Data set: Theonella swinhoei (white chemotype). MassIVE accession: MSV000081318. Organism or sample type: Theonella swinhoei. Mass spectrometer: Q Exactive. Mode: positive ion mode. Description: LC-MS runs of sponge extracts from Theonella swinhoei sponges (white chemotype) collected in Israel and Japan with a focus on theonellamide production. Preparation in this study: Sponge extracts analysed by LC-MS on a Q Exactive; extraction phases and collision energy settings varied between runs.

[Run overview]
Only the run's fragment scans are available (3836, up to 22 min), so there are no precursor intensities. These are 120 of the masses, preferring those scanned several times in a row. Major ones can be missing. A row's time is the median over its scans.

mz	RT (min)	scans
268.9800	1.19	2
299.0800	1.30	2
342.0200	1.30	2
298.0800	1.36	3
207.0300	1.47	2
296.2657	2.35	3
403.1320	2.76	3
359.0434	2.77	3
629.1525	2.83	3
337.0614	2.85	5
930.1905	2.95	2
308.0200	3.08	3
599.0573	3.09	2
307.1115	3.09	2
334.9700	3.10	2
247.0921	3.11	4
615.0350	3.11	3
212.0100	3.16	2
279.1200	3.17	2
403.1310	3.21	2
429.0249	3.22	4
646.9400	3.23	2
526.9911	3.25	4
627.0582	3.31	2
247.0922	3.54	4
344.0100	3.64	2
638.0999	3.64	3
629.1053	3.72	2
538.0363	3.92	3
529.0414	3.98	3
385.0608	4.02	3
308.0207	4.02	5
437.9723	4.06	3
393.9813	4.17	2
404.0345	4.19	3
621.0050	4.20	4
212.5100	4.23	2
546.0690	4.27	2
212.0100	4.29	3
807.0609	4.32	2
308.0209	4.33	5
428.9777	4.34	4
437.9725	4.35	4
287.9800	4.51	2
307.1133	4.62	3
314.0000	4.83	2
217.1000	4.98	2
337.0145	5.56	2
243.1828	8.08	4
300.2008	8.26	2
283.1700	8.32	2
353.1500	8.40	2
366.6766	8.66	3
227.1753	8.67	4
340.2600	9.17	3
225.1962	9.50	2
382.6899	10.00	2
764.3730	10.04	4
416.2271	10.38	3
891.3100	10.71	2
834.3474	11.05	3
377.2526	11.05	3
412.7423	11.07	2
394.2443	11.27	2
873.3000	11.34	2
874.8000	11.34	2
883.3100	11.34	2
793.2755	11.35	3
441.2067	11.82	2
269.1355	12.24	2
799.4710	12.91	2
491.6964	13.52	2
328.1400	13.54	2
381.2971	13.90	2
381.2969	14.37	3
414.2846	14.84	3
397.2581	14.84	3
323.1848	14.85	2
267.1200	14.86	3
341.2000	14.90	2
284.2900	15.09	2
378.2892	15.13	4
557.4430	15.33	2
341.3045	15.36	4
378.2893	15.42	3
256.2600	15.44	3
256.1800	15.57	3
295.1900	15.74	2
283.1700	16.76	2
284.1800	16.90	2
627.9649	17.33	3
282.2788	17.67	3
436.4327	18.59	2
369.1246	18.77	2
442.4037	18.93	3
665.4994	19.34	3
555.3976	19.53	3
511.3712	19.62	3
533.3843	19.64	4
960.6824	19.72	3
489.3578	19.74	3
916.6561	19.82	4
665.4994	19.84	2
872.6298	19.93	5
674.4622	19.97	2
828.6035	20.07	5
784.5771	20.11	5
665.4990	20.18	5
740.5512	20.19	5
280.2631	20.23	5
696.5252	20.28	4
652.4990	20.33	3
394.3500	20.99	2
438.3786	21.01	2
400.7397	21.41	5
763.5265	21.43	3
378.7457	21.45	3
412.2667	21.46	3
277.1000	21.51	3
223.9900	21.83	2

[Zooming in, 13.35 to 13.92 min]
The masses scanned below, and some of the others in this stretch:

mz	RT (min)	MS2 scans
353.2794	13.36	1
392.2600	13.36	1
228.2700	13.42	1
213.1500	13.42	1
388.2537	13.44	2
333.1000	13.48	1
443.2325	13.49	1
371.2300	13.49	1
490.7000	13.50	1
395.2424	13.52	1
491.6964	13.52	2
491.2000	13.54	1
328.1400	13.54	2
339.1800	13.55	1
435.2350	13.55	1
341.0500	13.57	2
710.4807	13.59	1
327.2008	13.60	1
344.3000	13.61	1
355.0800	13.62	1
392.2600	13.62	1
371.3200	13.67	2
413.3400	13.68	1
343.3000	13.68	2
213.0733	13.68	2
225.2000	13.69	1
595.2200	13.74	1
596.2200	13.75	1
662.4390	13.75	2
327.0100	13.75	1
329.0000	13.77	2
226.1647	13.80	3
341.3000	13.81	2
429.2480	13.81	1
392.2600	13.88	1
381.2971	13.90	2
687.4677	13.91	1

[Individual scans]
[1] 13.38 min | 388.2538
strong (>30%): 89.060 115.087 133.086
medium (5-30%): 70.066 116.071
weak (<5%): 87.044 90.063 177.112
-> Likely Octaethylene glycol, OCCOCCOCCOCCOCCOCCOCCOCCO or a close isomer (C16H34O9, [M+NH4]+). Confidence 0.88. Class: Organooxygen compounds.
Chance of each structure for C16H34O9 [M+NH4]+:
  Octaethylene glycol, OCCOCCOCCOCCOCCOCCOCCOCCO (43%)
  not listed (57%)
Fragment ions:
  177.112 = C8H17O4+
  133.086 = C6H13O3+
  89.060 = C4H9O2+
  87.044 = C4H7O2+

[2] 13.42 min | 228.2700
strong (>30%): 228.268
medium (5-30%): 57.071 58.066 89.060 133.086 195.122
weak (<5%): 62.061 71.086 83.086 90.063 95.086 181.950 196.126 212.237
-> Low-mass fragments fit 71.086 C5H11+, 58.066 C3H8N+, 57.071 C4H9+.

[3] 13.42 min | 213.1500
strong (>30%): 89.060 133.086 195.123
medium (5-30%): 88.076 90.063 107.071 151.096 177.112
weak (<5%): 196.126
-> Low-mass fragments fit 107.071 C4H11O3+, 89.060 C4H9O2+.

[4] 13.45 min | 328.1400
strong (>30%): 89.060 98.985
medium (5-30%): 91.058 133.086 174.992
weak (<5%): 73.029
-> Low-mass fragments fit 133.086 C6H13O3+, 89.060 C4H9O2+.

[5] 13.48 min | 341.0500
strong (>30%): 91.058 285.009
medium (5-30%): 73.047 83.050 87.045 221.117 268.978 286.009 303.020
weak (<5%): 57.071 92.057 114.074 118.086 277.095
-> Reads as metal adduct ion. A better scan would help confirm this. Confidence 0.95.

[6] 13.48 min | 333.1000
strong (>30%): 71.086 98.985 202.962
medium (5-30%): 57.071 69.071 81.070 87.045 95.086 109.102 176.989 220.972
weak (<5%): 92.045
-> Low-mass fragments fit 109.102 C8H13+, 95.086 C7H11+, 87.045 C4H7O2+, 81.070 C6H9+, 71.086 C5H11+, 69.071 C5H9+.

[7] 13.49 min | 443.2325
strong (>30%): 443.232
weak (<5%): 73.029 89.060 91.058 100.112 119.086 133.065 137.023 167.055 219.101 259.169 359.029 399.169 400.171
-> Best ion formula, uncertain: C28H31N2O3+.

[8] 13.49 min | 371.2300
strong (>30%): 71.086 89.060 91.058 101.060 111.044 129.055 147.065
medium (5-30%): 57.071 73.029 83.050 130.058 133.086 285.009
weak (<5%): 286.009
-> Low-mass fragments fit 129.055 C6H9O3+, 111.044 C6H7O2+, 101.060 C5H9O2+, 89.060 C4H9O2+, 83.050 C5H7O+, 73.029 C3H5O2+, 71.086 C5H11+.

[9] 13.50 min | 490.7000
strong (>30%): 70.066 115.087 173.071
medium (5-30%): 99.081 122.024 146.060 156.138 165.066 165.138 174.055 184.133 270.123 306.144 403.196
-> Low-mass fragments fit 115.087 C5H11N2O+, 99.081 C6H11O+, 70.066 C4H8N+.

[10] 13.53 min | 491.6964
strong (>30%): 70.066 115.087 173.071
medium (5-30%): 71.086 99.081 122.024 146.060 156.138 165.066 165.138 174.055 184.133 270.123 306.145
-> Low-mass fragments fit 122.024 C6H4NO2+, 115.087 C5H11N2O+, 99.081 C6H11O+, 71.086 C5H11+, 70.066 C4H8N+.

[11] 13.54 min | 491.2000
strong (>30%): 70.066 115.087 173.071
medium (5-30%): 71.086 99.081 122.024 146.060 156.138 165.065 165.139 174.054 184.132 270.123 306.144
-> Low-mass fragments fit 165.139 C10H17N2+, 115.087 C5H11N2O+, 99.081 C6H11O+, 71.086 C5H11+, 70.066 C4H8N+.

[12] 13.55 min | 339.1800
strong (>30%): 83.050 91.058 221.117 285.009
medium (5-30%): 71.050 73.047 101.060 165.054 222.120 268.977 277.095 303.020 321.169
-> Best ion formula, uncertain: C18H27O6+. Some main peaks are unassigned, so the spectrum may be mixed.

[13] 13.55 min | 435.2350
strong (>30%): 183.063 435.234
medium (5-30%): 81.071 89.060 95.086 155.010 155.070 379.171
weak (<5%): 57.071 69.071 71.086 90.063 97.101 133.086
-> Low-mass fragments fit 97.101 C7H13+, 95.086 C7H11+, 89.060 C4H9O2+, 81.071 C6H9+, 71.086 C5H11+, 69.071 C5H9+, 57.071 C4H9+.

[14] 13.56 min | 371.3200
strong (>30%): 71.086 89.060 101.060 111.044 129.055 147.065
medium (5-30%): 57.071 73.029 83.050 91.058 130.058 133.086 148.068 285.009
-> Low-mass fragments fit 129.055 C6H9O3+, 111.044 C6H7O2+, 101.060 C5H9O2+, 89.060 C4H9O2+, 83.050 C5H7O+, 73.029 C3H5O2+, 71.086 C5H11+, 57.071 C4H9+.

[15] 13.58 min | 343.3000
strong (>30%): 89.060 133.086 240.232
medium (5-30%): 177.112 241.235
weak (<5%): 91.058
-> Low-mass fragments fit 133.086 C6H13O3+, 89.060 C4H9O2+.

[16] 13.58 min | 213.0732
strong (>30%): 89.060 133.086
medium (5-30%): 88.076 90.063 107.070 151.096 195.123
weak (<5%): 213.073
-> Low-mass fragments fit 133.086 C6H13O3+, 107.070 C4H11O3+, 89.060 C4H9O2+. Ranked ion formulas (unconfirmed): C8H14NaO5+, score 0.15.

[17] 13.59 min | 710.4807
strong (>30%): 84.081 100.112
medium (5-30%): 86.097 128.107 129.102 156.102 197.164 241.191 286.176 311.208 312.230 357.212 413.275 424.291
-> Ion C35H64N7O8+, likely [M+H]+ of C35H63N7O8; structure open. Confidence 0.96.
Fragment ions:
  312.230 = C16H30N3O3+
  311.208 = C14H31O7+
  156.102 = C8H14NO2+
  129.102 = C6H13N2O+
  128.107 = C7H14NO+
  100.112 = C6H14N+
  86.097 = C5H12N+
  84.081 = C5H10N+

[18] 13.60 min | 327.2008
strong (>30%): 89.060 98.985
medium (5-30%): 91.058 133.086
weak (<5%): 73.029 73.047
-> Composition C14H31O8+; not identified further. Some main peaks are unassigned, so the spectrum may be mixed.

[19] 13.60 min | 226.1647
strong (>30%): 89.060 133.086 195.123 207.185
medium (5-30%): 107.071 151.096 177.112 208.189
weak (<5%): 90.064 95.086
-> Ion C9H24NO5+, likely [M+NH4]+ of C9H20O5; structure open. Confidence 0.98. Class: Organooxygen compounds.
Chance of each structure for C9H20O5 [M+NH4]+:
  COCCOCCOCCOCCO (38%)
  not listed (62%)
Fragment ions:
  195.123 = C8H19O5+ (loss of CH5N)
  177.112 = C8H17O4+
  151.096 = C6H15O4+ (loss of C3H9NO)
  133.086 = C6H13O3+
  107.071 = C4H11O3+ (loss of C5H13NO2)
  95.086 = C7H11+
  89.060 = C4H9O2+

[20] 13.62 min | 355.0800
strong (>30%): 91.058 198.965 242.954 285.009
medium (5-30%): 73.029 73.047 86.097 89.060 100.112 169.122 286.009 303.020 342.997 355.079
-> Low-mass fragments fit 100.112 C6H14N+, 89.060 C4H9O2+, 86.097 C5H12N+, 73.029 C3H5O2+.

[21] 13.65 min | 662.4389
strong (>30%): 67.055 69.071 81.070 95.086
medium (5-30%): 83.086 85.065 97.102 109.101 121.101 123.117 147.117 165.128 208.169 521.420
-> Ion C34H65NO9P+, likely [M+H]+ of C34H64NO9P; structure open. Confidence 0.71.
Fragment ions:
  208.169 = C13H22NO+
  165.128 = C11H17O+
  147.117 = C11H15+
  123.117 = C9H15+
  121.101 = C9H13+
  109.101 = C8H13+
  97.102 = C7H13+
  95.086 = C7H11+
  85.065 = C5H9O+
  83.086 = C6H11+
  81.070 = C6H9+
  69.071 = C5H9+
  67.055 = C5H7+

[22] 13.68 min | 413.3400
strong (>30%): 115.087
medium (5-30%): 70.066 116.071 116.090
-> Low-mass fragments fit 116.071 C5H10NO2+, 115.087 C5H11N2O+, 70.066 C4H8N+.

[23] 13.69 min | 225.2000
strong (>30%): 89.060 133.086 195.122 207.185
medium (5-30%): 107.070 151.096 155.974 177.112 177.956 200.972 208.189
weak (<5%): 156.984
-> No confident match or formula.

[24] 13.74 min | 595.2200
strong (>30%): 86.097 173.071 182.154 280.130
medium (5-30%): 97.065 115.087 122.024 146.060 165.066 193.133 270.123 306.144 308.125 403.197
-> Low-mass fragments fit 122.024 C6H4NO2+, 115.087 C5H11N2O+, 97.065 C6H9O+, 86.097 C5H12N+.

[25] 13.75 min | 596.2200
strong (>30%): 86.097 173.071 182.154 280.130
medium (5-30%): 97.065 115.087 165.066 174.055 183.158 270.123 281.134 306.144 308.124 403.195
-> Low-mass fragments fit 115.087 C5H11N2O+, 97.065 C6H9O+, 86.097 C5H12N+.

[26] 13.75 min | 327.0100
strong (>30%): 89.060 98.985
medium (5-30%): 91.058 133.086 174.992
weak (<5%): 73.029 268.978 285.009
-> Low-mass fragments fit 89.060 C4H9O2+.

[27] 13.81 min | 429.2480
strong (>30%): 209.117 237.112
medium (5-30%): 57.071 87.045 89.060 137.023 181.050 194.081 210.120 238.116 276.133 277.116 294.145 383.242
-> Low-mass fragments fit 89.060 C4H9O2+, 87.045 C4H7O2+. Ranked ion formulas (unconfirmed): C23H33N4O4+, score 0.11.

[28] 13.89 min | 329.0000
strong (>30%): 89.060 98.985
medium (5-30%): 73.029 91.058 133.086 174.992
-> Low-mass fragments fit 89.060 C4H9O2+, 73.029 C3H5O2+.

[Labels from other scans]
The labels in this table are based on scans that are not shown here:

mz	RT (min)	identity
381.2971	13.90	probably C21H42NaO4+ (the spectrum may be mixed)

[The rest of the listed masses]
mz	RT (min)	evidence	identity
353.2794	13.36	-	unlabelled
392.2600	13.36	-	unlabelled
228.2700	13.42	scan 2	unlabelled
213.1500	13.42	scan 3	unlabelled
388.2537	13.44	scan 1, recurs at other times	likely Octaethylene glycol or an isomer, C16H34O9 [M+NH4]+, usually a lab contaminant (perhaps background, or a peak's tail)
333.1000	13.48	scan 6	unlabelled
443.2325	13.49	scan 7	tentatively C28H31N2O3+
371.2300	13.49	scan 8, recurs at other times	unlabelled (perhaps background, or a peak's tail)
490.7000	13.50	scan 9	unlabelled
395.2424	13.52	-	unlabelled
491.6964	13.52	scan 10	unlabelled
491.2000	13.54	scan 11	unlabelled
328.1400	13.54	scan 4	unlabelled
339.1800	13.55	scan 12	tentatively C18H27O6+ (the spectrum may be mixed)
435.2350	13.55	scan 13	unlabelled
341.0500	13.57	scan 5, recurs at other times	probably a metal adduct ion (perhaps background, or a peak's tail)
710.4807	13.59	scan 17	probably C35H63N7O8 [M+H]+
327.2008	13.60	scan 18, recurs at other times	probably C14H31O8+ (the spectrum may be mixed) (perhaps background, or a peak's tail)
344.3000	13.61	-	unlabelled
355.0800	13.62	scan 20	unlabelled
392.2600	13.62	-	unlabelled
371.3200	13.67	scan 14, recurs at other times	unlabelled (perhaps background, or a peak's tail)
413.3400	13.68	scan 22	unlabelled
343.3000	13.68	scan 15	unlabelled
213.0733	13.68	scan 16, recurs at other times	unlabelled (perhaps background, or a peak's tail)
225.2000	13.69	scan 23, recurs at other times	unlabelled (perhaps background, or a peak's tail)
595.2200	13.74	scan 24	unlabelled
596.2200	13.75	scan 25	unlabelled
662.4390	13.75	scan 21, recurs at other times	probably C34H64NO9P [M+H]+ (perhaps background, or a peak's tail)
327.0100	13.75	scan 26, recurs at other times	unlabelled (perhaps background, or a peak's tail)
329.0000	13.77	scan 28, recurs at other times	unlabelled (perhaps background, or a peak's tail)
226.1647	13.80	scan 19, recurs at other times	probably C9H20O5 [M+NH4]+ (perhaps background, or a peak's tail)
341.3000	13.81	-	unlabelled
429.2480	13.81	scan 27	unlabelled
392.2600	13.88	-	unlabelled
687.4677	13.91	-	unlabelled